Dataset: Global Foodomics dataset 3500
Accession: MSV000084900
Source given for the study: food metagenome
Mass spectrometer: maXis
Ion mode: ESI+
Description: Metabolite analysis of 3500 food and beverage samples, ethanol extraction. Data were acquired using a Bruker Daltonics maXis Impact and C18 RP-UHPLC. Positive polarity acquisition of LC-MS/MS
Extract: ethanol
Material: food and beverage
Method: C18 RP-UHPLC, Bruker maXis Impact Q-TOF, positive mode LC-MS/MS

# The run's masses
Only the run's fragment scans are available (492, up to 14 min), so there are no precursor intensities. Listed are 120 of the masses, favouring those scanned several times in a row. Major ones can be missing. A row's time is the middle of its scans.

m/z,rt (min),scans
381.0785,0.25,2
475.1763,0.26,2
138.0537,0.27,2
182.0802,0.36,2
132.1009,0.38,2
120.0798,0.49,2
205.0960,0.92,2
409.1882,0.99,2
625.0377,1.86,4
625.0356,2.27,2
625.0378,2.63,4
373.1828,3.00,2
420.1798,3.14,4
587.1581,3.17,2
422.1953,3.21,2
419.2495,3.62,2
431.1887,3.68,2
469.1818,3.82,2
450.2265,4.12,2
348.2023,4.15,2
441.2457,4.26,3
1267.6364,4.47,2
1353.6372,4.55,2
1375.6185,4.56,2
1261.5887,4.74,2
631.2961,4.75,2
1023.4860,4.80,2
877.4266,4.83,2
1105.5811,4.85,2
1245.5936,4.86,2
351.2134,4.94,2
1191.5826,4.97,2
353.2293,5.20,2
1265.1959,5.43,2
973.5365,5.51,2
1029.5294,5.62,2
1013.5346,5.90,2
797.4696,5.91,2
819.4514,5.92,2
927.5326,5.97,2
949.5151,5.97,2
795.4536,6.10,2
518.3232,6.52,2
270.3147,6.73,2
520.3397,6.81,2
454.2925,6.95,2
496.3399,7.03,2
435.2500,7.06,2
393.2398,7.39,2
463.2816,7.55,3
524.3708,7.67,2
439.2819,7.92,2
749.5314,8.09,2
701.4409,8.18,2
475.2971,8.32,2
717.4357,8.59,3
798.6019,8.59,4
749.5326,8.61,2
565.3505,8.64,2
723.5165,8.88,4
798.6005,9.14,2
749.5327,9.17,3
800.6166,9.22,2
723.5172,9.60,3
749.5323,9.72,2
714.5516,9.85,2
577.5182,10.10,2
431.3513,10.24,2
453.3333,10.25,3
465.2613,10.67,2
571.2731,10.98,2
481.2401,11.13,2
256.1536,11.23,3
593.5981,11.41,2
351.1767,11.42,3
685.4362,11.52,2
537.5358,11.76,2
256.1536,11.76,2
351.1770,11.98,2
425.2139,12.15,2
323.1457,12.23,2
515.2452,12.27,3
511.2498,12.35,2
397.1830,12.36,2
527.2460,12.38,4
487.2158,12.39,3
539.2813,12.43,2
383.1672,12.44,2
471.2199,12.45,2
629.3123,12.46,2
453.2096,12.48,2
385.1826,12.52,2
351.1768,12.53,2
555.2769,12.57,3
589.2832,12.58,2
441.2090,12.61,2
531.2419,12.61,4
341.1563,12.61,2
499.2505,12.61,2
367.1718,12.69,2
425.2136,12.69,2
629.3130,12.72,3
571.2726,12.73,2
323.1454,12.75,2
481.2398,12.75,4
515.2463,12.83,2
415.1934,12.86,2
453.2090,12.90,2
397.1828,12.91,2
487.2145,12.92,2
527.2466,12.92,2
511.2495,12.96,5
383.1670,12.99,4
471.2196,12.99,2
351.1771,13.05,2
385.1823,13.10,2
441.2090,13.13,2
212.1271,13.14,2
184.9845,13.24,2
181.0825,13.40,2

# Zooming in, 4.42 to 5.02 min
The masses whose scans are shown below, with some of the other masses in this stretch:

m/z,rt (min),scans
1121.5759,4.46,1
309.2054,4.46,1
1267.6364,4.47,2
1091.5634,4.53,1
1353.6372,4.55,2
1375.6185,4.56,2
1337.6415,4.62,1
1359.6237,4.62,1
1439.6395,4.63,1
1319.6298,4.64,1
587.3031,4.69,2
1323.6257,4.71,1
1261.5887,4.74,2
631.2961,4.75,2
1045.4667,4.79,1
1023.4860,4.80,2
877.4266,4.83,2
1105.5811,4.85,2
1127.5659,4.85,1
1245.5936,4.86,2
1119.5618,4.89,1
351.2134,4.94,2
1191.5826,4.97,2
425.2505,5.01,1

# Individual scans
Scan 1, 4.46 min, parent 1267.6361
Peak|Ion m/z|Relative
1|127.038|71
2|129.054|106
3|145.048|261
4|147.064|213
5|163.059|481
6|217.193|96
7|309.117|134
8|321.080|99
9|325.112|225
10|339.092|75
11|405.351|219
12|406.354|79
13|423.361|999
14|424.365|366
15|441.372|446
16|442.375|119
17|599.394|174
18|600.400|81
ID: [M+H]+ of C60H98O28; a weak lead is CC1OC(OC2C(OC3C(OC4CCC5(C)C(CCC6(C)C5CC=C5C7CC(C)(C)CC(OC8OC(CO)C(O)C(O)C8OC8OC(CO)C(O)C(O)C8O)C7(C)CCC56C)C4(C)CO)OC(C(=O)O)C(O)C3O)OC(CO)C(O)C2O)C(O)C(O)C1O or something close to it. Likely class: Prenol lipids.
Peaks:
  441.372 C30H49O2+
  423.361 C30H47O+
  339.092 C12H19O11+
  325.112 C12H21O10+
  321.080 C12H17O10+
  309.117 C12H21O9+
  217.193 C16H25+
  163.059 C6H11O5+
  147.064 C6H11O4+
  145.048 C6H9O4+
  129.054 C6H9O3+
  127.038 C6H7O3+

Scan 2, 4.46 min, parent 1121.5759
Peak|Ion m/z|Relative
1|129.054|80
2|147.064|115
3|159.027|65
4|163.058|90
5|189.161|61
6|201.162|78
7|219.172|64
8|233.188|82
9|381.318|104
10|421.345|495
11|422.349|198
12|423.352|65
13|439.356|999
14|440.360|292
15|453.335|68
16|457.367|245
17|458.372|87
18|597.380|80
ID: [M+H]+ of C54H88O24; a weak lead is CC1OC(OC2C(OC3C(OC4CCC5(C)C(CCC6(C)C5CC=C5C7CC(C)(C)C(O)C(OC8OC(CO)C(O)C(O)C8O)C7(C)CCC56C)C4(C)CO)OC(C(=O)O)C(O)C3O)OC(CO)C(O)C2O)C(O)C(O)C1O or something close to it.
Peaks:
  457.367 C30H49O3+
  439.356 C30H47O2+
  233.188 C16H25O+
  219.172 C15H23O+
  201.162 C15H21+
  189.161 C14H21+
  163.058 C6H11O5+
  159.027 C6H7O5+
  147.064 C6H11O4+
  129.054 C6H9O3+

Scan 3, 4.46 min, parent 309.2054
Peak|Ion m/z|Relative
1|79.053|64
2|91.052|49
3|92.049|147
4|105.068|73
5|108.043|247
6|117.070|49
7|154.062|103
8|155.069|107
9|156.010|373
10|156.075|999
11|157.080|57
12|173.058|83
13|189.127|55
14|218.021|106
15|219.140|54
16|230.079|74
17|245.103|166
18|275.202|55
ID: Best ion formula, uncertain: C18H29O4+. A better scan would help confirm this.
Peaks:
  189.127 C13H17O+
  155.069 C8H11O3+
  117.070 C9H9+
  105.068 C8H9+
  91.052 C7H7+
  79.053 C6H7+

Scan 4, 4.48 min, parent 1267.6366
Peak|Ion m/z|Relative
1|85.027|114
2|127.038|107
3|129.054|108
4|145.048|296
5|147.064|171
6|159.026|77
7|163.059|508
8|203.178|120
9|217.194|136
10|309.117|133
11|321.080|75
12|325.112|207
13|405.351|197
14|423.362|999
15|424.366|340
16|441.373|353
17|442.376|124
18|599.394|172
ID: [M+H]+ of C60H98O28; a weak lead is CC1OC(OC2C(OC3C(OC4CCC5(C)C(CCC6(C)C5CC=C5C7CC(C)(C)CC(OC8OC(CO)C(O)C(O)C8OC8OC(CO)C(O)C(O)C8O)C7(C)CCC56C)C4(C)CO)OC(C(=O)O)C(O)C3O)OC(CO)C(O)C2O)C(O)C(O)C1O or something close to it.
Peaks:
  441.373 C30H49O2+
  423.362 C30H47O+
  325.112 C12H21O10+
  321.080 C12H17O10+
  309.117 C12H21O9+
  217.194 C16H25+
  203.178 C15H23+
  163.059 C6H11O5+
  159.026 C6H7O5+
  147.064 C6H11O4+
  145.048 C6H9O4+
  129.054 C6H9O3+
  127.038 C6H7O3+
  85.027 C4H5O2+

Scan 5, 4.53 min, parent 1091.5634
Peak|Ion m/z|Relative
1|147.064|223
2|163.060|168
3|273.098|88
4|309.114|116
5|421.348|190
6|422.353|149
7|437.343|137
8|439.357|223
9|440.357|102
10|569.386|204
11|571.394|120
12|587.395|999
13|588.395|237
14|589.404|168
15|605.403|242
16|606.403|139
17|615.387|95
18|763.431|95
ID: Best ion formula, uncertain: C53H87O23+. Much of the strong signal is not assigned to this ion.

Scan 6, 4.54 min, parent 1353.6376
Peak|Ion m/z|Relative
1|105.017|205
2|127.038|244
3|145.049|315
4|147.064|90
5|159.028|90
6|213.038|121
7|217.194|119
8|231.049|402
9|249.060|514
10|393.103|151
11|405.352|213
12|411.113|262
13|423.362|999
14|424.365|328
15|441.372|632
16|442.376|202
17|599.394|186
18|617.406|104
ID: Best ion formula, uncertain: C63H101O31+. Likely class: Prenol lipids.
Peaks:
  441.372 C30H49O2+
  423.362 C30H47O+
  393.103 C15H21O12+
  249.060 C9H13O8+
  231.049 C9H11O7+
  217.194 C16H25+
  213.038 C9H9O6+
  159.028 C6H7O5+
  147.064 C6H11O4+
  145.049 C6H9O4+
  127.038 C6H7O3+
  105.017 C3H5O4+

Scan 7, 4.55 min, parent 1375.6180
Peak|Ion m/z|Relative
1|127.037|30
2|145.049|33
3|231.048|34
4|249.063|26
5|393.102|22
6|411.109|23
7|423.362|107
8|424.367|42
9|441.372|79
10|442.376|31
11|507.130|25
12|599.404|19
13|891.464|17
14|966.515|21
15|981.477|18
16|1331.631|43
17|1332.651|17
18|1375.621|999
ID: Likely formula C63H100O31 ([M+Na]+, ion C63H100NaO31+). This ion alone may not settle the call.
Peaks:
  441.372 C30H49O2+
  423.362 C30H47O+
  145.049 C6H9O4+

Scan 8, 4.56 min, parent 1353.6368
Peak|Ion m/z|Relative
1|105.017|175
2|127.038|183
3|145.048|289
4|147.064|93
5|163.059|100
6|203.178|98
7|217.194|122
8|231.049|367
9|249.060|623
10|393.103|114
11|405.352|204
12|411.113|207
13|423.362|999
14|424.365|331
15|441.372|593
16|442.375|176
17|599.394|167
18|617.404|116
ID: Elutes with scan 7, and the two masses fit one molecule, C63H100O31, as [M+Na]+ there and [M+H]+ here. The ion is then C63H101O31+.
Peaks:
  441.372 C30H49O2+
  423.362 C30H47O+
  393.103 C15H21O12+
  249.060 C9H13O8+
  231.049 C9H11O7+
  217.194 C16H25+
  203.178 C15H23+
  163.059 C6H11O5+
  147.064 C6H11O4+
  145.048 C6H9O4+
  127.038 C6H7O3+
  105.017 C3H5O4+

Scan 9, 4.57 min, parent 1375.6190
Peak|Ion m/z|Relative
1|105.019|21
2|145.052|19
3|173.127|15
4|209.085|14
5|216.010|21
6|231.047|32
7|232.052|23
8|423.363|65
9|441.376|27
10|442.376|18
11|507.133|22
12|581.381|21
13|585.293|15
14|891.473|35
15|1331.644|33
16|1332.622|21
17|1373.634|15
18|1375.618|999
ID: Likely formula C63H100O31 ([M+Na]+, ion C63H100NaO31+). This ion alone may not settle the call.
Peaks:
  1375.618 C63H100NaO31+ precursor
  423.363 C30H47O+
  105.019 C3H5O4+

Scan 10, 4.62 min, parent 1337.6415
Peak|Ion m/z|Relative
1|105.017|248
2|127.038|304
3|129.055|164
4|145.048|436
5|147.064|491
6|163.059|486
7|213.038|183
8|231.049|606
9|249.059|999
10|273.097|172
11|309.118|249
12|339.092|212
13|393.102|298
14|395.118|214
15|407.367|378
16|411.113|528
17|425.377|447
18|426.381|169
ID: The ion is C63H101O30+.
Peaks:
  425.377 C30H49O+
  407.367 C30H47+
  395.118 C15H23O12+
  393.102 C15H21O12+
  339.092 C12H19O11+
  309.118 C12H21O9+
  273.097 C12H17O7+
  249.059 C9H13O8+
  231.049 C9H11O7+
  213.038 C9H9O6+
  163.059 C6H11O5+
  147.064 C6H11O4+
  145.048 C6H9O4+
  129.055 C6H9O3+
  127.038 C6H7O3+
  105.017 C3H5O4+

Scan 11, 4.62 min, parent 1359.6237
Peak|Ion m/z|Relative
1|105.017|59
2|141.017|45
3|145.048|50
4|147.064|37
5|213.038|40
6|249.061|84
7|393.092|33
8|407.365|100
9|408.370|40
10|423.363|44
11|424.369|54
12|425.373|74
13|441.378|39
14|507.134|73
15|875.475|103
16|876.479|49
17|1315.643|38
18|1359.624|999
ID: Likely formula C63H100O30 ([M+Na]+, ion C63H100NaO30+). Likely class: Prenol lipids. This ion alone may not settle the call.
Peaks:
  1359.624 C63H100NaO30+ precursor
  423.363 C30H47O+
  249.061 C9H13O8+
  147.064 C6H11O4+
  145.048 C6H9O4+
  141.017 C6H5O4+
  105.017 C3H5O4+

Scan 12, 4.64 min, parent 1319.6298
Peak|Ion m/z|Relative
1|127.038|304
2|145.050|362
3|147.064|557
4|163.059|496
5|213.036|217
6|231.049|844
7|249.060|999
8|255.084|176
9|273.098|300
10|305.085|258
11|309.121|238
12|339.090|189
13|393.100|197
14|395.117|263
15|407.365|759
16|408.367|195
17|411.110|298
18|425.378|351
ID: Best ion formula, uncertain: C63H99O29+.
Peaks:
  425.378 C30H49O+
  407.365 C30H47+
  395.117 C15H23O12+
  393.100 C15H21O12+
  339.090 C12H19O11+
  305.085 C12H17O9+
  255.084 C12H15O6+
  249.060 C9H13O8+
  231.049 C9H11O7+
  213.036 C9H9O6+
  163.059 C6H11O5+
  147.064 C6H11O4+
  145.050 C6H9O4+
  127.038 C6H7O3+
Ranked candidates for C63H98O29 [M+H]+:
  CC=C(C)C(=O)OC1C(OC(C)=O)C23C(O)OC4(CCC5C6(C)CCC(OC7OC(C(=O)O)C(O)C(OC8OC(CO)C(O)C(O)C8OC8OC(C)C(O)C(O)C8O)C7OC7OC(CO)C(O)C(O)C7O)C(C)(C)C6CCC5(C)C4(C)CC2OC(C)=O)C3CC1(C)C, p=0.05
  Tubeimoside a, CC1OC(OC2C(OC(=O)C34CCC(C)(C)CC3C3=CCC5C6(C)CC(O)C7OC8OC(CO)C(O)C(O)C8OC8OCC(O)C(O)C8OC(=O)CC(C)(O)CC(=O)OCC7(C)C6CCC5(C)C3(C)CC4)OCC(O)C2O)C(O)C(OC2OCC(O)C(O)C2O)C1O, p=0.04
  Tubeimoside I, CC1OC2OC3C(OCC(O)C3O)OC(=O)C34CCC(C)(C)CC3C3=CCC5C6(C)CC(O)C(OC7OC(CO)C(O)C(O)C7OC7OCC(OC(=O)CC(C)(O)CC(=O)OC1C(OC1OCC(O)C(O)C1O)C2O)C(O)C7O)C(C)(CO)C6CCC5(C)C3(C)CC4, p=0.03
  something else, p=0.88

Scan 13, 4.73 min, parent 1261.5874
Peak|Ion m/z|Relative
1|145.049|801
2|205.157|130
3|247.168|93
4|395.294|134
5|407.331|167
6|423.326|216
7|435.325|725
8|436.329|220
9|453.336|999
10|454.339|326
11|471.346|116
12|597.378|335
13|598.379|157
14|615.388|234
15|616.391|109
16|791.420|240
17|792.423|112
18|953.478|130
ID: [M+H-2H2O]+ of C60H96O30; a weak lead is Ladyginoside D, CC1(C)CCC2(C(=O)OC3OC(COC4OC(CO)C(OC5OC(CO)C(O)C(O)C5O)C(O)C4O)C(O)C(O)C3O)CCC3(C)C(=CCC4C5(C)CCC(OC6OC(C(=O)O)C(OC7OC(CO)C(O)C(O)C7O)C(O)C6O)C(C)(CO)C5CCC43C)C2C1 or something close to it.
Peaks:
  471.346 C30H47O4+
  247.168 C16H23O2+
  205.157 C14H21O+
  145.049 C6H9O4+

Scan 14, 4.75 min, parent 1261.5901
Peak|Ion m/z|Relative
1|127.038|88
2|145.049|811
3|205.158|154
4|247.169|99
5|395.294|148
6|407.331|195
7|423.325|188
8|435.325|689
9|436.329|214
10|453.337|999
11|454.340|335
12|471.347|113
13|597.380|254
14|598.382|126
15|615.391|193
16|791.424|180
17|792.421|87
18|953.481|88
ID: [M+H-2H2O]+ of C60H96O30; a weak lead is Ladyginoside D, CC1(C)CCC2(C(=O)OC3OC(COC4OC(CO)C(OC5OC(CO)C(O)C(O)C5O)C(O)C4O)C(O)C(O)C3O)CCC3(C)C(=CCC4C5(C)CCC(OC6OC(C(=O)O)C(OC7OC(CO)C(O)C(O)C7O)C(O)C6O)C(C)(CO)C5CCC43C)C2C1 or something close to it.
Peaks:
  471.347 C30H47O4+
  247.169 C16H23O2+
  205.158 C14H21O+
  145.049 C6H9O4+
  127.038 C6H7O3+

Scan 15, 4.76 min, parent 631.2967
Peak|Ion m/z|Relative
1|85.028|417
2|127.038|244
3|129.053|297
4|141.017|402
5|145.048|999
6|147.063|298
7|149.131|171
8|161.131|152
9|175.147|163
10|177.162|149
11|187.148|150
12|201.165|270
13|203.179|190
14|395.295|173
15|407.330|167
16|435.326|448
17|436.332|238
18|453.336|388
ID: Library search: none. No formula scored well.

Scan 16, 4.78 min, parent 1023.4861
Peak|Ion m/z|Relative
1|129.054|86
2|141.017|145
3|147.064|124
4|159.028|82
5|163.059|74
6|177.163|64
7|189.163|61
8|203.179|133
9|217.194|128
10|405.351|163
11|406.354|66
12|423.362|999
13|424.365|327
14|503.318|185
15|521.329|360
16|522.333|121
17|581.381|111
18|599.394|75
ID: Likely formula C48H78O21S ([M+H]+, ion C48H79O21S+).
Peaks:
  217.194 C16H25+
  189.163 C14H21+
  177.163 C13H21+
  163.059 C6H11O5+
  159.028 C6H7O5+
  147.064 C6H11O4+
  141.017 C6H5O4+
  129.054 C6H9O3+

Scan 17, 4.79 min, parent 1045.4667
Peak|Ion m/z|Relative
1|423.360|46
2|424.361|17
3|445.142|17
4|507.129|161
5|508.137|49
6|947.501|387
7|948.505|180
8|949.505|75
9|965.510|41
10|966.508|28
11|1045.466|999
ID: Appears at about the same time as scan 16, and the two masses fit one molecule, C48H78O21S, as [M+H]+ there and [M+Na]+ here. So this ion is probably C48H78NaO21S+.
Peaks:
  1045.466 C48H78NaO21S+ precursor
  965.510 C48H78NaO18+

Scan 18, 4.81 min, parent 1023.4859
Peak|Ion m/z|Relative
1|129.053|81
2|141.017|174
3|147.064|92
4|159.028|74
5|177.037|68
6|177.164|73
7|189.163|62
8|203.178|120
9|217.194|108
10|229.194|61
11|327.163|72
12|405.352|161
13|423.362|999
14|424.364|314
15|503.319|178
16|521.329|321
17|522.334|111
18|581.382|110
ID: Likely formula C48H78O21S ([M+H]+, ion C48H79O21S+).
Peaks:
  203.178 C15H23+
  189.163 C14H21+
  177.164 C13H21+
  159.028 C6H7O5+
  147.064 C6H11O4+
  141.017 C6H5O4+
  129.053 C6H9O3+

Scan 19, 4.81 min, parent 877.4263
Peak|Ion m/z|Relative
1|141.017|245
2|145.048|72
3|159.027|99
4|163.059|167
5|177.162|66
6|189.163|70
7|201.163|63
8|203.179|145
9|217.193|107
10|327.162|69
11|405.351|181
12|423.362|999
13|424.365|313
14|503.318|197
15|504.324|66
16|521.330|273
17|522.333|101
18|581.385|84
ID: Likely formula C42H68O17S ([M+H]+, ion C42H69O17S+). Likely class: Prenol lipids.
Peaks:
  217.193 C16H25+
  203.179 C15H23+
  201.163 C15H21+
  189.163 C14H21+
  177.162 C13H21+
  163.059 C6H11O5+
  159.027 C6H7O5+
  145.048 C6H9O4+
  141.017 C6H5O4+

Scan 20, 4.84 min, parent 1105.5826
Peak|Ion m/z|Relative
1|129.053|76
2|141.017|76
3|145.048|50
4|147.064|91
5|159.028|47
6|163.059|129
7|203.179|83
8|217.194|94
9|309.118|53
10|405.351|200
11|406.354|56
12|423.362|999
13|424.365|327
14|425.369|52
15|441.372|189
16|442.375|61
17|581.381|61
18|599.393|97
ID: Likely formula C54H88O23 ([M+H]+, ion C54H89O23+). Likely class: Prenol lipids.
Peaks:
  441.372 C30H49O2+
  423.362 C30H47O+
  309.118 C12H21O9+
  217.194 C16H25+
  203.179 C15H23+
  163.059 C6H11O5+
  159.028 C6H7O5+
  147.064 C6H11O4+
  145.048 C6H9O4+
  141.017 C6H5O4+
  129.053 C6H9O3+
Ranked candidates for C54H88O23 [M+H]+:
  Primulic acid, CC1OC(OC2C(OC3CCC4(C)C(CCC5(C)C4CC=C4C6CC(C)(C)CCC6(CO)C(O)CC45C)C3(C)C)OC(C(=O)O)C(OC3OC(COC4OC(CO)C(O)C(O)C4O)C(O)C(O)C3O)C2O)C(O)C(O)C1O, p=0.09
  CC1OC(OC2C(OC3OC(CO)C(O)C(O)C3OC3OC(CO)C(O)C(O)C3O)OC(C(=O)OC3CCC4(C)C(CCC5(C)C4CC=C4C6CC(C)(C)CCC6(CO)C(O)CC45C)C3(C)C)C(O)C2O)C(O)C(O)C1O, p=0.07
  CC1OC(OC2C(OC3C(OC4C(OC5CCC6(C)C(CCC7(C)C6CC=C6C8CC(C)(C)CC(O)C8(C)CCC67C)C5(C)CO)OC(C(=O)O)C(O)C4O)OC(CO)C(O)C3O)OC(CO)C(O)C2O)C(O)C(O)C1O, p=0.05
  Comploside II, CC1OC(OC2C(OC3C(OC4CCC5(C)C(CCC6(C)C5CC=C5C7CC(C)(C)CC(OC8OC(CO)C(O)C(O)C8O)C7(C)CCC56C)C4(C)CO)OC(C(=O)O)C(O)C3O)OC(CO)C(O)C2O)C(O)C(O)C1O, p=0.05
  something else, p=0.74

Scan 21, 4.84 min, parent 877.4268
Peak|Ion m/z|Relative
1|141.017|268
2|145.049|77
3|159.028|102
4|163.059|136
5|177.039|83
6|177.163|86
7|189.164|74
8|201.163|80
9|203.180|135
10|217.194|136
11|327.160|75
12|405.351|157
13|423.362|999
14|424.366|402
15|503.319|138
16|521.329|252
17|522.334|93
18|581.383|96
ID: Likely formula C42H68O17S ([M+H]+, ion C42H69O17S+).
Peaks:
  217.194 C16H25+
  201.163 C15H21+
  177.163 C13H21+
  177.039 C6H9O6+
  163.059 C6H11O5+
  159.028 C6H7O5+
  145.049 C6H9O4+
  141.017 C6H5O4+

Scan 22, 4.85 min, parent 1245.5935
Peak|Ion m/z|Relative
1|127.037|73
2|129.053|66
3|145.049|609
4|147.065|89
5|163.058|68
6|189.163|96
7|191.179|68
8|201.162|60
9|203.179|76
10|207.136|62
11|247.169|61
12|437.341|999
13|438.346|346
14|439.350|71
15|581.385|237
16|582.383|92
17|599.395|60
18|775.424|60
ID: The ion is C58H94NaO27+. This ion alone may not settle the call.
Peaks:
  247.169 C16H23O2+
  203.179 C15H23+
  191.179 C14H23+
  189.163 C14H21+
  163.058 C6H11O5+
  147.065 C6H11O4+
  145.049 C6H9O4+
  129.053 C6H9O3+

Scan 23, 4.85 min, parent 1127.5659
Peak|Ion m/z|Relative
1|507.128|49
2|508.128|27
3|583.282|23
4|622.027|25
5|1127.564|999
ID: Appears at about the same time as scan 20, and together they fit one molecule, C54H88O23, as [M+H]+ there and [M+Na]+ here. That would make the ion C54H88NaO23+.
Ranked candidates for C54H88O23 [M+Na]+:
  CC1OC(OC2C(OC3C(OC4CCC5(C)C(CCC6(C)C5CC=C5C7CC(C)(C)C(OC8OC(CO)C(O)C(O)C8O)CC7(C)CCC56C)C4(C)CO)OC(C(=O)O)C(O)C3O)OC(CO)C(O)C2O)C(O)C(O)C1O, p=0.14
  CC1OC(OC2C(OC3C(OC4CCC5(C)C(CCC6(C)C5CC=C5C7CC(C)(C)C(OC8OC(C)C(O)C(O)C8O)C(O)C7(C)CCC56C)C4(C)CO)OC(C(=O)O)C(O)C3O)OC(CO)C(O)C2O)C(O)C(O)C1O, p=0.04
  Comploside II, CC1OC(OC2C(OC3C(OC4CCC5(C)C(CCC6(C)C5CC=C5C7CC(C)(C)CC(OC8OC(CO)C(O)C(O)C8O)C7(C)CCC56C)C4(C)CO)OC(C(=O)O)C(O)C3O)OC(CO)C(O)C2O)C(O)C(O)C1O, p=0.04
  something else, p=0.78

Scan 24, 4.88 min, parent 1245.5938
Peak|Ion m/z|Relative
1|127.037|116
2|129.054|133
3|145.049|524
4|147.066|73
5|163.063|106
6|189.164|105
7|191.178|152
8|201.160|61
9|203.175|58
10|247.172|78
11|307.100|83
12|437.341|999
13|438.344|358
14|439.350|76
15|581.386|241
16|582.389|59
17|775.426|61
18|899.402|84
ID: Best ion formula, uncertain: C58H94NaO27+. This ion alone may not settle the call.
Peaks:
  189.164 C14H21+
  147.066 C6H11O4+
  145.049 C6H9O4+
  129.054 C6H9O3+

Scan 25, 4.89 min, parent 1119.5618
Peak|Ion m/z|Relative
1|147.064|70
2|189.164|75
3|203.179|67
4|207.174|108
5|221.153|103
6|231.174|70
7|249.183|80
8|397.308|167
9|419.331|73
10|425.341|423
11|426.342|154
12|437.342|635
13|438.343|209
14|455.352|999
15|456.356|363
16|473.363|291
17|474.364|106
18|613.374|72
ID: Likely formula C54H86O24 ([M+H]+, ion C54H87O24+).
Peaks:
  473.363 C30H49O4+
  455.352 C30H47O3+
  425.341 C29H45O2+
  397.308 C27H41O2+
  249.183 C16H25O2+
  231.174 C16H23O+
  221.153 C14H21O2+
  207.174 C14H23O+
  203.179 C15H23+
  189.164 C14H21+
  147.064 C6H11O4+
Ranked candidates for C54H86O24 [M+H]+:
  CC1OC(OC2C(OC3C(OC4CCC5(C)C(CCC6(C)C5CC=C5C7CC(C)(COC8OC(CO)C(O)C(O)C8O)CC(=O)C7(C)CCC56C)C4(C)CO)OC(C(=O)O)C(O)C3O)OC(CO)C(O)C2O)C(O)C(O)C1O, p=0.18
  something else, p=0.82

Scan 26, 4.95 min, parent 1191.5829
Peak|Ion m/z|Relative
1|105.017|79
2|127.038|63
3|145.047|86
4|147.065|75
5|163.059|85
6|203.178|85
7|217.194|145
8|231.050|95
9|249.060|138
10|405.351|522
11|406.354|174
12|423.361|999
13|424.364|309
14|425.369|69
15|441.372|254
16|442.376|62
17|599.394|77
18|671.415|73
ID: Likely formula C57H90O26 ([M+H]+, ion C57H91O26+). A better scan would help confirm this.
Peaks:
  441.372 C30H49O2+
  423.361 C30H47O+
  249.060 C9H13O8+
  231.050 C9H11O7+
  217.194 C16H25+
  203.178 C15H23+
  163.059 C6H11O5+
  147.065 C6H11O4+
  145.047 C6H9O4+
  127.038 C6H7O3+
  105.017 C3H5O4+

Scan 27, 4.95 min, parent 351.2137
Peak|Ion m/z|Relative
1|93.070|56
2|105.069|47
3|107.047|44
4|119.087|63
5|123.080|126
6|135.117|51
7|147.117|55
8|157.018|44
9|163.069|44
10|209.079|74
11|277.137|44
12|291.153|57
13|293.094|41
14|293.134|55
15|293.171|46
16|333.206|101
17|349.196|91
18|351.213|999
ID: Best ion formula, uncertain: C18H32NaO5+. A better scan would help confirm this.
Peaks:
  351.213 C18H32NaO5+ precursor
  293.134 C14H22NaO5+
  291.153 C15H24NaO4+
  277.137 C14H22NaO4+
  209.079 C9H14NaO4+
  147.117 C11H15+
  135.117 C10H15+
  123.080 C8H11O+
  93.070 C7H9+

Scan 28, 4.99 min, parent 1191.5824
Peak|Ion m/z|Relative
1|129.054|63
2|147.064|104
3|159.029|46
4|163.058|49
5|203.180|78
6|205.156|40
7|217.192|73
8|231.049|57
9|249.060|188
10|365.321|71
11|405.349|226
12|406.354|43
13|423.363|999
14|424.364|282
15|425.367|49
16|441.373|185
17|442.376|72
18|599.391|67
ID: The ion is C57H91O26+. A better scan would help confirm this.
Peaks:
  441.373 C30H49O2+
  423.363 C30H47O+
  405.349 C30H45+
  365.321 C27H41+
  249.060 C9H13O8+
  231.049 C9H11O7+
  217.192 C16H25+
  205.156 C14H21O+
  203.180 C15H23+
  163.058 C6H11O5+
  159.029 C6H7O5+
  147.064 C6H11O4+
  129.054 C6H9O3+

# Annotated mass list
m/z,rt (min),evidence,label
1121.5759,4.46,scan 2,"tentatively CC1OC(OC2C(OC3C(OC4CCC5(C)C(CCC6(C)C5CC=C5C7CC(C)(C)C(O)C(OC8OC(CO)C(O)C(O)C8O)C7(C)CCC56C)C4(C)CO)OC(C(=O)O)C(O)C3O)OC(CO)C(O)C2O)C(O)C(O)C1O or an isomer, C54H88O24 [M+H]+"
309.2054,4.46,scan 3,tentatively C18H29O4+
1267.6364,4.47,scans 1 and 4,"tentatively CC1OC(OC2C(OC3C(OC4CCC5(C)C(CCC6(C)C5CC=C5C7CC(C)(C)CC(OC8OC(CO)C(O)C(O)C8OC8OC(CO)C(O)C(O)C8O)C7(C)CCC56C)C4(C)CO)OC(C(=O)O)C(O)C3O)OC(CO)C(O)C2O)C(O)C(O)C1O or an isomer, C60H98O28 [M+H]+"
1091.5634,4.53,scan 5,tentatively C53H87O23+ (the spectrum may be mixed)
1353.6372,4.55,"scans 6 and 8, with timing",probably [M+H]+ of the molecule that gives 1375.6185 (C63H100O31)
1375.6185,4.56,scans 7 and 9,probably C63H100O31 [M+Na]+
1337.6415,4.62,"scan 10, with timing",probably [M+H]+ of the molecule that gives 1359.6237 (C63H100O30)
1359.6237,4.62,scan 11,probably C63H100O30 [M+Na]+
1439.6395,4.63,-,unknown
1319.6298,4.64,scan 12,tentatively C63H99O29+
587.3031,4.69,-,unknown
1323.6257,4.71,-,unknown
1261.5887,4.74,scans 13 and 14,"tentatively Ladyginoside D or an isomer, C60H96O30 [M+H-2H2O]+"
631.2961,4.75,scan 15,unknown
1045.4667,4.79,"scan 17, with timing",probably [M+Na]+ of the molecule that gives 1023.4860 (C48H78O21S)
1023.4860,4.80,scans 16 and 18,probably C48H78O21S [M+H]+
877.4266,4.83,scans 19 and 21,probably C42H68O17S [M+H]+
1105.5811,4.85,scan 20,probably C54H88O23 [M+H]+
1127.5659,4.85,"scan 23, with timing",probably [M+Na]+ of the molecule that gives 1105.5811 (C54H88O23)
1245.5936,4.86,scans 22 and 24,probably C58H94NaO27+
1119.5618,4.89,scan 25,probably C54H86O24 [M+H]+
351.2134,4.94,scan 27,tentatively C18H32NaO5+
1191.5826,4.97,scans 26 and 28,probably C57H90O26 [M+H]+
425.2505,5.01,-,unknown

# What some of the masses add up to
- At 4.56 min, 2 masses probably come from one molecule, C63H100O31: 1375.6185 [M+Na]+ and 1353.6372 [M+H]+.
- At 4.62 min, 2 masses probably come from one molecule, C63H100O30: 1359.6237 [M+Na]+ and 1337.6415 [M+H]+.
- At 4.80 min, 2 masses probably come from one molecule, C48H78O21S: 1023.4860 [M+H]+ and 1045.4667 [M+Na]+.
- At 4.85 min, 2 masses probably come from one molecule, C54H88O23: 1105.5811 [M+H]+ and 1127.5659 [M+Na]+.